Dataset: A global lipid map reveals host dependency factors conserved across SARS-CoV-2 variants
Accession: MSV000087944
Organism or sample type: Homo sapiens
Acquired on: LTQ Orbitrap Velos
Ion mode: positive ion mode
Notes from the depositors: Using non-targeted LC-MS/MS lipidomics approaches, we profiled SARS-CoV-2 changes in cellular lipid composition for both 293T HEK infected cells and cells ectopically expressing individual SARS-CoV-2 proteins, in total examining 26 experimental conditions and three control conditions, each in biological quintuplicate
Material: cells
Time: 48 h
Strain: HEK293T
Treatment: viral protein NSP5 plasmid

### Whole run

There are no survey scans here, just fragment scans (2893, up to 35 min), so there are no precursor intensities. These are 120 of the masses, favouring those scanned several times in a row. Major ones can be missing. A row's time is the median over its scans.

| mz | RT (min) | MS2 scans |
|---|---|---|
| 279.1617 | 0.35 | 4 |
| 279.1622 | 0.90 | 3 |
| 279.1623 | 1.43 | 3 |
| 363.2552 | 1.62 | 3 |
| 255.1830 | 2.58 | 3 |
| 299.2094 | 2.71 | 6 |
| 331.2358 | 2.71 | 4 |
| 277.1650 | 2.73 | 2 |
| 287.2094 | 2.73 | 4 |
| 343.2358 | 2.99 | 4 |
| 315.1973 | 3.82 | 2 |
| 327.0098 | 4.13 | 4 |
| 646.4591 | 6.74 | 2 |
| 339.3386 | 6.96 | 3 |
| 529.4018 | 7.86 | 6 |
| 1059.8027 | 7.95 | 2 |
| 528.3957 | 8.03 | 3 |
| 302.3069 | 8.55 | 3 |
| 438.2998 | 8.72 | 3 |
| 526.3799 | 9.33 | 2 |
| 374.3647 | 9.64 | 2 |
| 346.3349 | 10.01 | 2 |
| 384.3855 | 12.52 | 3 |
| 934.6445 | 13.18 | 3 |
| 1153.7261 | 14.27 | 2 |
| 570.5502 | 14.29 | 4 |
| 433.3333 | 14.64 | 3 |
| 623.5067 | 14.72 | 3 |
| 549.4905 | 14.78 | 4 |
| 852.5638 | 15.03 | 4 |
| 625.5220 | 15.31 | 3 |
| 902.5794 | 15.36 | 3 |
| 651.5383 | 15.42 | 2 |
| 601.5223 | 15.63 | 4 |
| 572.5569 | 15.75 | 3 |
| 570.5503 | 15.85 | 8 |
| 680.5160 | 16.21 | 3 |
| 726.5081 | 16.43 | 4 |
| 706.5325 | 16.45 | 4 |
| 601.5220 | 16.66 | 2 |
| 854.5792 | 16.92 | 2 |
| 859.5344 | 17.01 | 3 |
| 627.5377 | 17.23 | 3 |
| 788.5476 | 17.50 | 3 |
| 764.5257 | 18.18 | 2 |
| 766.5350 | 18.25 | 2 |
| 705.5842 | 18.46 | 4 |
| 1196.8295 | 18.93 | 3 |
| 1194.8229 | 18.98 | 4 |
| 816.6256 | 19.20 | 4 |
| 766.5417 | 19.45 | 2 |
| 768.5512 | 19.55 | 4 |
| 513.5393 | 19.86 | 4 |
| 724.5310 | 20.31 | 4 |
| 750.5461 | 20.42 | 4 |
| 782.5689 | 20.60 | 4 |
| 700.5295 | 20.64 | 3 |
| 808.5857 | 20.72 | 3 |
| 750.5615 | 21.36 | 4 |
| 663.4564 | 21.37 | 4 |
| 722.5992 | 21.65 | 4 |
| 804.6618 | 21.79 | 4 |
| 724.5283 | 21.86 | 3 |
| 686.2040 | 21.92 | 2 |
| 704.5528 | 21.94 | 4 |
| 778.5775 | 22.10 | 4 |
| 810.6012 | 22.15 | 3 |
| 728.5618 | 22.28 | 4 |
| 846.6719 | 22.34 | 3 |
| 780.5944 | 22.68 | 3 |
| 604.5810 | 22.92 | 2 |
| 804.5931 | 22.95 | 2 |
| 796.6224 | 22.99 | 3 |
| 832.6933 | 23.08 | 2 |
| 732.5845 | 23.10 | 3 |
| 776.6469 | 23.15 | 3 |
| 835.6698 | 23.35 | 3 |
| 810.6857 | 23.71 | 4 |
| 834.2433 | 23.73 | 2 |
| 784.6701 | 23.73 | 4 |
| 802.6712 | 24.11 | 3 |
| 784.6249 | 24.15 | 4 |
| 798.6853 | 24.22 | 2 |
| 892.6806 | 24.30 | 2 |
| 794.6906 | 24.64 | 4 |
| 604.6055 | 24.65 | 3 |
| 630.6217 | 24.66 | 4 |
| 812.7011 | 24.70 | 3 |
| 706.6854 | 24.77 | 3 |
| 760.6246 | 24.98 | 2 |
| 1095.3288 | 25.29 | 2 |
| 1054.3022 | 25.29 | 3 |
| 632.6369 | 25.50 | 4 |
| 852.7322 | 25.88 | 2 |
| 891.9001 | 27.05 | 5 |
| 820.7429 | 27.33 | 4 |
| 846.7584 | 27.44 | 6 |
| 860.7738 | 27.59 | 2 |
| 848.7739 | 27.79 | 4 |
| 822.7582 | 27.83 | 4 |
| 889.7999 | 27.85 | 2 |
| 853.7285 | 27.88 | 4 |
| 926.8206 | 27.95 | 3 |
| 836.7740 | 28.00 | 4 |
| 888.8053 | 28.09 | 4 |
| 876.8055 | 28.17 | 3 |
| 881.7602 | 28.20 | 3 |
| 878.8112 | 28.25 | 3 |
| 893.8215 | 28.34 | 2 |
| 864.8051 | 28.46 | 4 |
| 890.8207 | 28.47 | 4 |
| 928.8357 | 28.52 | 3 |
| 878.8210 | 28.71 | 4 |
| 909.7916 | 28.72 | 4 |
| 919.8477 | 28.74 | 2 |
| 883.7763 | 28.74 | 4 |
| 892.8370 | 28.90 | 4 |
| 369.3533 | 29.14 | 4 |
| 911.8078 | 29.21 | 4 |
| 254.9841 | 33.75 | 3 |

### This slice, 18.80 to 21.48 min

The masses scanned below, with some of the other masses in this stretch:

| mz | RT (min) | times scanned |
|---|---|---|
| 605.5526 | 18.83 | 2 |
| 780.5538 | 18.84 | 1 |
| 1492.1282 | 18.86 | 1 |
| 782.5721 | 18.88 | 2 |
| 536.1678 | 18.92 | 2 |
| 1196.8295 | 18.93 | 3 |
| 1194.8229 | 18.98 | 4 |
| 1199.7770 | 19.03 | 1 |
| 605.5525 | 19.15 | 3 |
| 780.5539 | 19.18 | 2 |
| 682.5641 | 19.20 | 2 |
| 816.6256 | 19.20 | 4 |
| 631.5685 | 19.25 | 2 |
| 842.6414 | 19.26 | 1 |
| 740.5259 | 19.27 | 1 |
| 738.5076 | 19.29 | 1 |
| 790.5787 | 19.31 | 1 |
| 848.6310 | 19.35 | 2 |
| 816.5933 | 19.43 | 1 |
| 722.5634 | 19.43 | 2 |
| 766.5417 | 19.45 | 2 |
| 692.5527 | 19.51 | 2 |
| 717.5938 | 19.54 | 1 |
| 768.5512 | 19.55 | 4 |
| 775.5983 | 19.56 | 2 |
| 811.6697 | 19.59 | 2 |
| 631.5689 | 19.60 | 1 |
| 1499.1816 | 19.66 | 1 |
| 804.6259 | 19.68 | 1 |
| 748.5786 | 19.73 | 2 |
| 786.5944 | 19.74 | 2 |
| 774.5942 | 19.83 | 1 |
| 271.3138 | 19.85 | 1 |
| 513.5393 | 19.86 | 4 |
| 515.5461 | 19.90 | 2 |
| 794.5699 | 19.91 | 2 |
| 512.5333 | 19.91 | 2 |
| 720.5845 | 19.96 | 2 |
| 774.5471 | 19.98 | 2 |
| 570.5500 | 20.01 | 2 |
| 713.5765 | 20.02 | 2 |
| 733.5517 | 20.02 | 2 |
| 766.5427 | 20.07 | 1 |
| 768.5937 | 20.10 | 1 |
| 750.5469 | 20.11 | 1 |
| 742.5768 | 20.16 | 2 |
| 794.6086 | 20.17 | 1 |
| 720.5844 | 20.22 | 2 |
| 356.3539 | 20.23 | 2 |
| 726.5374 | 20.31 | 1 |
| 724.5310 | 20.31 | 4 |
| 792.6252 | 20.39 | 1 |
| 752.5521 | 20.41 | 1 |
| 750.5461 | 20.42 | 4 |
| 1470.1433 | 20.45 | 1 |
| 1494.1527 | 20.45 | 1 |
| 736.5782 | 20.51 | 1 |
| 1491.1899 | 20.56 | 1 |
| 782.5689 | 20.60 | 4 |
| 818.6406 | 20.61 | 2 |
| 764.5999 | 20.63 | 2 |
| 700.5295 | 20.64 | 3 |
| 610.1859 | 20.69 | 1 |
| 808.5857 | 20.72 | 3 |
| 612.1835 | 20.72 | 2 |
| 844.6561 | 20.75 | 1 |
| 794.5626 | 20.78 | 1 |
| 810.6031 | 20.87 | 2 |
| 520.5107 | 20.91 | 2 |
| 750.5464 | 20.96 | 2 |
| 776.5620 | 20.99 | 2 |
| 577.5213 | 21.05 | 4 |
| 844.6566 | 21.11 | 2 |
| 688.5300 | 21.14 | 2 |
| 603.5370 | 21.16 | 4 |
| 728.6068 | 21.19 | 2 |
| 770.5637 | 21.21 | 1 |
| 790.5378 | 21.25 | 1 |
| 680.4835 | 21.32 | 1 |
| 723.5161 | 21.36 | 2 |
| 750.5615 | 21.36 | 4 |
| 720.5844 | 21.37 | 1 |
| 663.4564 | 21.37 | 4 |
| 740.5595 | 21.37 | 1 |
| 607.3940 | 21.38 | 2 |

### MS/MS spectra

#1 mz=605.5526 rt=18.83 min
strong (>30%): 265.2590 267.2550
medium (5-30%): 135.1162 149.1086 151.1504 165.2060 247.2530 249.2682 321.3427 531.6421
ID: Best ion formula, uncertain: C39H73O4+. Some main peaks are unassigned, so the spectrum may be mixed.

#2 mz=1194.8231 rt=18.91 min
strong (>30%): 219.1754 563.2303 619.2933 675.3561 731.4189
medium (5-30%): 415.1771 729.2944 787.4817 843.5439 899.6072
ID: Best ion formula, uncertain: C73H112NO12+. (p = 0.35).
Peaks:
- 219.1754: C15H23O+
- 415.1771: C23H27O7+
- 675.3561: C40H51O9+
- 729.2944: C41H45O12+
- 731.4189: C44H59O9+
- 787.4817: C48H67O9+
- 843.5439: C52H75O9+
- 899.6072: C56H83O9+

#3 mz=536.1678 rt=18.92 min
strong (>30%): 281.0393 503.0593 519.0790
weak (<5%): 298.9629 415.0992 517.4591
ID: Likely siloxane background ion. This scan alone may not settle the call. (p = 0.93)

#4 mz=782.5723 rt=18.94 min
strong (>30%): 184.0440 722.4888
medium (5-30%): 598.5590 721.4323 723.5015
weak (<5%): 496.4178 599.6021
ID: Best ion formula, uncertain: C44H81NO8P+. (p = 0.87). Class: Glycerophospholipids.
Peaks:
- 598.5590: C40H72NO2+
- 723.5015: C41H72O8P+

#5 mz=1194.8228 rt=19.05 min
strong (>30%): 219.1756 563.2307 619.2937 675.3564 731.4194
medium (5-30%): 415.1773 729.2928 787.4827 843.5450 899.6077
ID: Best ion formula, uncertain: C73H112NO12+. (p = 0.35).
Peaks:
- 219.1756: C15H23O+
- 415.1773: C23H27O7+
- 675.3564: C40H51O9+
- 729.2928: C41H45O12+
- 731.4194: C44H59O9+
- 787.4827: C48H67O9+
- 843.5450: C52H75O9+
- 899.6077: C56H83O9+

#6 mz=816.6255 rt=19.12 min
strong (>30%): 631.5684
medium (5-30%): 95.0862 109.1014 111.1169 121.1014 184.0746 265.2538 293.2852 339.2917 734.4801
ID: Low-mass fragments fit 121.1014 C9H13+, 111.1169 C8H15+, 109.1014 C8H13+, 95.0862 C7H11+. Formula: undetermined. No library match.

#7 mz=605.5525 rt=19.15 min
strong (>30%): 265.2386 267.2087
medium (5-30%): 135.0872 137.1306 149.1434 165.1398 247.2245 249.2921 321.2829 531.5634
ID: The ion is C39H73O4+. This scan alone may not settle the call. Some main peaks are unassigned, so the spectrum may be mixed.

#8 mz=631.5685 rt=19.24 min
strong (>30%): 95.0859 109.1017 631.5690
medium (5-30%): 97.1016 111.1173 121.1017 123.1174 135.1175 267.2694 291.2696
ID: The ion is C41H75O4+. (p = 0.99). Class: Glycerolipids.
Peaks:
- 95.0859: C7H11+
- 97.1016: C7H13+
- 109.1017: C8H13+
- 111.1173: C8H15+
- 121.1017: C9H13+
- 123.1174: C9H15+
- 135.1175: C10H15+
- 267.2694: C18H35O+
- 291.2696: C20H35O+
- 631.5690: precursor

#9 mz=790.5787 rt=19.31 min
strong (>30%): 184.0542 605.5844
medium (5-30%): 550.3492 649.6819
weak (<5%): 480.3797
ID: Best ion formula, uncertain: C46H81NO7P+. This scan alone may not settle the call. Some main peaks are unassigned, so the spectrum may be mixed.

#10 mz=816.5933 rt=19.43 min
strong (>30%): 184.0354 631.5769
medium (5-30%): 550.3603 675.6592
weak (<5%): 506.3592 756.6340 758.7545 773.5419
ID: Best ion formula, uncertain: C48H83NO7P+. This scan alone may not settle the call.

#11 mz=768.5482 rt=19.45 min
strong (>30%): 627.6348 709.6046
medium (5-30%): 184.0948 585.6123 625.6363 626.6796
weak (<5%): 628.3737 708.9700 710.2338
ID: The ion is C43H77NO8P+. What was isolated is the M+2 isotope of that ion.

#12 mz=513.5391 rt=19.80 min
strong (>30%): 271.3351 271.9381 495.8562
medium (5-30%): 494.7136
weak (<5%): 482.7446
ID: Likely inorganic or metal-containing ion. (p = 0.65)

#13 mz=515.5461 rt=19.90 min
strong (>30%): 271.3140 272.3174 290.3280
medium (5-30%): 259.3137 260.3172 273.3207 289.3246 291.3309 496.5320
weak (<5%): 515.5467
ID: Likely inorganic or metal-containing ion. This scan alone may not settle the call. (p = 0.78)

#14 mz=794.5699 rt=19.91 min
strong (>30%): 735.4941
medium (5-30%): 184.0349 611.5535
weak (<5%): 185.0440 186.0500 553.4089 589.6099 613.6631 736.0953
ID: Best ion formula, uncertain: C43H82NNaO8P+.

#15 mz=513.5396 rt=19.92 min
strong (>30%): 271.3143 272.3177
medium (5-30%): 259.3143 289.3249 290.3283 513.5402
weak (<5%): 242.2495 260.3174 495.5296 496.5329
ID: Likely inorganic or metal-containing ion. This scan alone may not settle the call. (p = 0.77)

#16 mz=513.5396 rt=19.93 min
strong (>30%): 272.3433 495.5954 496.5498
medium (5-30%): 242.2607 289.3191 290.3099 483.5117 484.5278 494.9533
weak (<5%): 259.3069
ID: Likely inorganic or metal-containing ion. This scan alone may not settle the call. (p = 0.78)

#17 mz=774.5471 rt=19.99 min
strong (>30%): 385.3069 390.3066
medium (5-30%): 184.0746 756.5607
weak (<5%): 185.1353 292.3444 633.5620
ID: Best ion formula, uncertain: C45H77NO7P+.
Peaks:
- 184.0746: C5H15NO4P+

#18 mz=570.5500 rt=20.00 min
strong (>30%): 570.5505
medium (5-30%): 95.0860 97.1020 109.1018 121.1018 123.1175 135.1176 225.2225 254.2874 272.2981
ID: Low-mass fragments fit 135.1176 C10H15+, 123.1175 C9H15+, 121.1018 C9H13+, 109.1018 C8H13+, 97.1020 C7H13+, 95.0860 C7H11+. Formula: undetermined. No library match.

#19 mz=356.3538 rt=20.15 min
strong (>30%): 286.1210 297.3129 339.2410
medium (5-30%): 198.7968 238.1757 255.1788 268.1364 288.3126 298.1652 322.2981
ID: Best ion formula, uncertain: C22H46NO2+. Some main peaks are unassigned, so the spectrum may be mixed.

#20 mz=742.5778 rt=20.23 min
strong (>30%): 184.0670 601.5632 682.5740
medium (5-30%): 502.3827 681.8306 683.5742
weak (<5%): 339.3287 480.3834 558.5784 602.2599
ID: Best ion formula, uncertain: C42H81NO7P+. This scan alone may not settle the call.

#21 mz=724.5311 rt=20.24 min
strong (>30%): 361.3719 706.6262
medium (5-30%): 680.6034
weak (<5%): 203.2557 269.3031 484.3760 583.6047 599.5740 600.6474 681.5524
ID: Tentatively the lipid PE 36:3 (C41H76NO8P, [M+H-H2O]+). (p = 0.63)

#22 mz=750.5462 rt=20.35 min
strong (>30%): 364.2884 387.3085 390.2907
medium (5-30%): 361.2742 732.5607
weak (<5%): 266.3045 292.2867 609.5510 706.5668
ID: The ion is C43H77NO7P+. This scan alone may not settle the call.

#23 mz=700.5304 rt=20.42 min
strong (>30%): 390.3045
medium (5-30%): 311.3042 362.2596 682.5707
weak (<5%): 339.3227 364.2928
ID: Best ion formula, uncertain: C39H75NO7P+. This scan alone may not settle the call.

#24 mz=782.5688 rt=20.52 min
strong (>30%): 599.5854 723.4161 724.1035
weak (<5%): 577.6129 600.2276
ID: The ion is C42H82NNaO8P+. This scan alone may not settle the call. Some main peaks are unassigned, so the spectrum may be mixed.

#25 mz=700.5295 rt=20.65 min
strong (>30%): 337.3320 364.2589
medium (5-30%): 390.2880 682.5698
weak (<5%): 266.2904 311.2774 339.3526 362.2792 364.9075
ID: Best ion formula, uncertain: C39H75NO7P+. This scan alone may not settle the call.

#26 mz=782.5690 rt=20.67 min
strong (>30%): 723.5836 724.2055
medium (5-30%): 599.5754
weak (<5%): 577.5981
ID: Best ion formula, uncertain: C42H82NNaO8P+. This scan alone may not settle the call.

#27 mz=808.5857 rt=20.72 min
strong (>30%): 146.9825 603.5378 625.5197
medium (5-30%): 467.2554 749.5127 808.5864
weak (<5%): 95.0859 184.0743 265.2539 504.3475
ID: The ion is C44H84NNaO8P+. (p = 0.95). Class: Glycerophospholipids.
Peaks:
- 146.9825: C2H5NaO4P+
- 265.2539: C18H33O+
- 467.2554: C23H41NaO6P+
- 603.5378: C39H71O4+
- 749.5127: C41H75NaO8P+
- 808.5864: precursor

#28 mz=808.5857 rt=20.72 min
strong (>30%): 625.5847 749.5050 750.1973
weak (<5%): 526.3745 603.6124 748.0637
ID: The ion is C44H84NNaO8P+. This scan alone may not settle the call.

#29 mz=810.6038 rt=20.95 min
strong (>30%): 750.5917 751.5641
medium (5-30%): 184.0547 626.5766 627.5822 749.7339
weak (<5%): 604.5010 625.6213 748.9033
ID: Best ion formula, uncertain: C46H85NO8P+.

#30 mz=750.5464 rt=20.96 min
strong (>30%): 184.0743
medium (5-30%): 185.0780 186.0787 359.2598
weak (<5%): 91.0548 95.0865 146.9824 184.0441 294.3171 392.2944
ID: Best ion formula, uncertain: C43H77NO7P+. (p = 0.82).
Peaks:
- 184.0743: C5H15NO4P+
- 359.2598: C23H35O3+
- 392.2944: C20H43NO4P+

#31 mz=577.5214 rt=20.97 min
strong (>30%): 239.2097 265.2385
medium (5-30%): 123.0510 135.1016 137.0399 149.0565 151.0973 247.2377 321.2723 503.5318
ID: Best ion formula, uncertain: C37H69O4+. Some main peaks are unassigned, so the spectrum may be mixed.

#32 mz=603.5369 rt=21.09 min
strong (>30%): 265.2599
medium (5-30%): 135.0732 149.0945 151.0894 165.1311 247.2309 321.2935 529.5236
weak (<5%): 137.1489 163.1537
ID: Best ion formula, uncertain: C39H71O4+. Some main peaks are unassigned, so the spectrum may be mixed.

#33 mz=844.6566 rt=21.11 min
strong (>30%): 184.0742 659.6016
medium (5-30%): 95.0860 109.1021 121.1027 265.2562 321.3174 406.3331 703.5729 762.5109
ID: Low-mass fragments fit 109.1021 C8H13+, 95.0860 C7H11+. Formula: undetermined. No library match.

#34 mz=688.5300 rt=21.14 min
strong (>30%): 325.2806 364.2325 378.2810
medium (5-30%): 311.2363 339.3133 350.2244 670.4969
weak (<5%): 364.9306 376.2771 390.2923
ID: Best ion formula, uncertain: C38H75NO7P+. (p = 0.57). Class: Glycerophospholipids.
Peaks:
- 311.2363: C15H36O4P+
- 378.2810: C26H36NO+
- 670.4969: C38H71O7P+•

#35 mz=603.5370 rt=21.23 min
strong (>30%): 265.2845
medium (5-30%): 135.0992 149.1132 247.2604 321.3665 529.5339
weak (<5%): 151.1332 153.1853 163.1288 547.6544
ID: The ion is C39H71O4+. This scan alone may not settle the call. Some main peaks are unassigned, so the spectrum may be mixed.

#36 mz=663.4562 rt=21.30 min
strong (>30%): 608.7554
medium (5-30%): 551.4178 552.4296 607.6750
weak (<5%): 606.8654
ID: The ion is C42H64O4P+. This scan alone may not settle the call. Some main peaks are unassigned, so the spectrum may be mixed.

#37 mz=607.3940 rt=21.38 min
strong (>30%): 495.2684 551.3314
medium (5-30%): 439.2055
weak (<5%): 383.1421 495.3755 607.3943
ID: Likely formula C38H55O4P ([M+H]+, ion C38H56O4P+). (p = 0.88).
Peaks:
- 439.2055: C26H32O4P+
- 495.2684: C30H40O4P+
- 551.3314: C34H48O4P+
- 607.3943: precursor
Candidates for C38H55O4P [M+H]+, with the chance of each:
- CC(C)(C)c1ccc(OP(=O)(Oc2ccc(C(C)(C)C)cc2C(C)(C)C)Oc2ccc(C(C)(C)C)cc2C(C)(C)C)cc1 (in silico), p=0.16
- (2-tert-butylphenyl) bis(2,4-ditert-butylphenyl) phosphate, CC(C)(C)c1ccc(OP(=O)(Oc2ccccc2C(C)(C)C)Oc2ccc(C(C)(C)C)cc2C(C)(C)C)c(C(C)(C)C)c1, p=0.04
- none of these, p=0.80

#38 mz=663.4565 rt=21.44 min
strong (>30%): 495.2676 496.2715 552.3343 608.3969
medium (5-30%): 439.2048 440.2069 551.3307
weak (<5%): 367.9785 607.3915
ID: Likely Tris(2,4-di-tert-butylphenyl)phosphate, CC(C)(C)c1ccc(OP(=O)(Oc2ccc(C(C)(C)C)cc2C(C)(C)C)Oc2ccc(C(C)(C)C)cc2C(C)(C)C)c(C(C)(C)C)c1 (C42H63O4P, [M+H]+).

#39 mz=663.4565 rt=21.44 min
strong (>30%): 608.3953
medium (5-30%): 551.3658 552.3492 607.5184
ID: The ion is C42H64O4P+. This scan alone may not settle the call.

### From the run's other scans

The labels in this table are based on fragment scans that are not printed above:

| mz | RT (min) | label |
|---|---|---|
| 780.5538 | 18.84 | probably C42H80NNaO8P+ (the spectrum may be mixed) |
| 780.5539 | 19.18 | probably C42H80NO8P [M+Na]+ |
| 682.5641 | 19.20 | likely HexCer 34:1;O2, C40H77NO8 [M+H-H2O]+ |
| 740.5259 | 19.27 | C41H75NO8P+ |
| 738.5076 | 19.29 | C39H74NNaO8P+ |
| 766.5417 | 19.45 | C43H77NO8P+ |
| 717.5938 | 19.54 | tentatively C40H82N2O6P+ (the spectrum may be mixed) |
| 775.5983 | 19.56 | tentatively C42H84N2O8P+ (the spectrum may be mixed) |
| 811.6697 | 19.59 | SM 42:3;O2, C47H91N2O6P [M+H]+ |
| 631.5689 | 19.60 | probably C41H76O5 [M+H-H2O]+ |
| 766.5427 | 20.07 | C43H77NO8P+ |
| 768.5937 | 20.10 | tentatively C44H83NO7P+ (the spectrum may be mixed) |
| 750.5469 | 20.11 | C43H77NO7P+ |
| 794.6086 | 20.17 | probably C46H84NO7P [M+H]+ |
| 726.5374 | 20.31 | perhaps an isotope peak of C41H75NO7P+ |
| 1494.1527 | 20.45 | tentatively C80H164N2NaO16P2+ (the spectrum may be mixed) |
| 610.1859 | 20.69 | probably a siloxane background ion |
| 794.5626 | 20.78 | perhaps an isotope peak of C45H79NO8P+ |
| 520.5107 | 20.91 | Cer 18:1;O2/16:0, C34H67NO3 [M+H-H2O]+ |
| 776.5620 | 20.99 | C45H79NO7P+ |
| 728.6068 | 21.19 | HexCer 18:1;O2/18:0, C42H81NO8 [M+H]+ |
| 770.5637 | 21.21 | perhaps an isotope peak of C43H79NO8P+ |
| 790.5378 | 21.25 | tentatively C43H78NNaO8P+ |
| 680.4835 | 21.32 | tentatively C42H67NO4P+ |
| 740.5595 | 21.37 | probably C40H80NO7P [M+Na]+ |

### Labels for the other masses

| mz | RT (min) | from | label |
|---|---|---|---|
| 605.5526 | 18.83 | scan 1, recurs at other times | tentatively C39H73O4+ (the spectrum may be mixed) (perhaps background, or a peak's tail) |
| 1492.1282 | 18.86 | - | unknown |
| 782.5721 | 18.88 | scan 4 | tentatively C44H81NO8P+ |
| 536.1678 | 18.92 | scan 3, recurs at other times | probably a siloxane background ion (perhaps background, or a peak's tail) |
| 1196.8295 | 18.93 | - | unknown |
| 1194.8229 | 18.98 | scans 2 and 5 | tentatively C73H112NO12+ |
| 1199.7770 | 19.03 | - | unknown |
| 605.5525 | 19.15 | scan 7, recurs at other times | probably C39H73O4+ (the spectrum may be mixed) (perhaps background, or a peak's tail) |
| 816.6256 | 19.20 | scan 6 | unknown |
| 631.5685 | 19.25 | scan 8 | C41H75O4+ |
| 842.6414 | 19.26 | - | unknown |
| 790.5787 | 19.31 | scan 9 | tentatively C46H81NO7P+ (the spectrum may be mixed) |
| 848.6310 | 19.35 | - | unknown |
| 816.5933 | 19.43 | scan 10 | tentatively C48H83NO7P+ |
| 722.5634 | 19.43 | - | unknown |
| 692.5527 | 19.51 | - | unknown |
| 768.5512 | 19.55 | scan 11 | perhaps an isotope peak of C43H77NO8P+ |
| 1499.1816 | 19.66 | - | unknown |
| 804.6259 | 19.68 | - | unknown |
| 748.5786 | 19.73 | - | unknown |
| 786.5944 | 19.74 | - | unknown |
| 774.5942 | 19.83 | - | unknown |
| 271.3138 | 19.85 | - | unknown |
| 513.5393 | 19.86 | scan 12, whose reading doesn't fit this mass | unknown |
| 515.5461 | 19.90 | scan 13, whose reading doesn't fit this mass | unknown |
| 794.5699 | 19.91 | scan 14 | tentatively C43H82NNaO8P+ |
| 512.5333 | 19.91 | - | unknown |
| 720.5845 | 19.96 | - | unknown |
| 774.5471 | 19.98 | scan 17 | tentatively C45H77NO7P+ |
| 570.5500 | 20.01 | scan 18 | unknown |
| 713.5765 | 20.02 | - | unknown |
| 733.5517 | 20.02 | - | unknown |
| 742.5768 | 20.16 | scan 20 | tentatively C42H81NO7P+ |
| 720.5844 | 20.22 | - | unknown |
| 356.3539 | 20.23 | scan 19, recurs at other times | tentatively C22H46NO2+ (the spectrum may be mixed) (perhaps background, or a peak's tail) |
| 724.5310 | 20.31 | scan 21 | tentatively PE 36:3, C41H76NO8P [M+H-H2O]+ |
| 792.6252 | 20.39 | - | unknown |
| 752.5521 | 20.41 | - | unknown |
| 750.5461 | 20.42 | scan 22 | probably C43H77NO7P+ |
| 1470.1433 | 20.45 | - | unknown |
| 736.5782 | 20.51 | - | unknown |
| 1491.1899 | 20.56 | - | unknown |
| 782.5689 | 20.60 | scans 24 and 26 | probably C42H82NNaO8P+ (the spectrum may be mixed) |
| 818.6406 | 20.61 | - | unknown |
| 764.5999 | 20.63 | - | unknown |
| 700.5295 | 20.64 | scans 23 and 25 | tentatively C39H75NO7P+ |
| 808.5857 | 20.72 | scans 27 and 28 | C44H84NNaO8P+ |
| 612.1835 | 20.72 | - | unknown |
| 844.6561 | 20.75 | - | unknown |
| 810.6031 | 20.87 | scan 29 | tentatively C46H85NO8P+ |
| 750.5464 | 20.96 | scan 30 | tentatively C43H77NO7P+ |
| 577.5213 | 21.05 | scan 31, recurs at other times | tentatively C37H69O4+ (the spectrum may be mixed) (perhaps background, or a peak's tail) |
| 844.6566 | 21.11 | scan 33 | unknown |
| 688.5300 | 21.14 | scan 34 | tentatively C38H75NO7P+ |
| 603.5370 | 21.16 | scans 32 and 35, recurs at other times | tentatively C39H71O4+ (the spectrum may be mixed) (perhaps background, or a peak's tail) |
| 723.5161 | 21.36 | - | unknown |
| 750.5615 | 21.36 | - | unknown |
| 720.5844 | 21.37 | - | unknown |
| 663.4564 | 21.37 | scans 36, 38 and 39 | likely Tris(2,4-di-tert-butylphenyl)phosphate, C42H63O4P [M+H]+, usually a lab contaminant |
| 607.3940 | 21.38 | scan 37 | probably C38H55O4P [M+H]+ |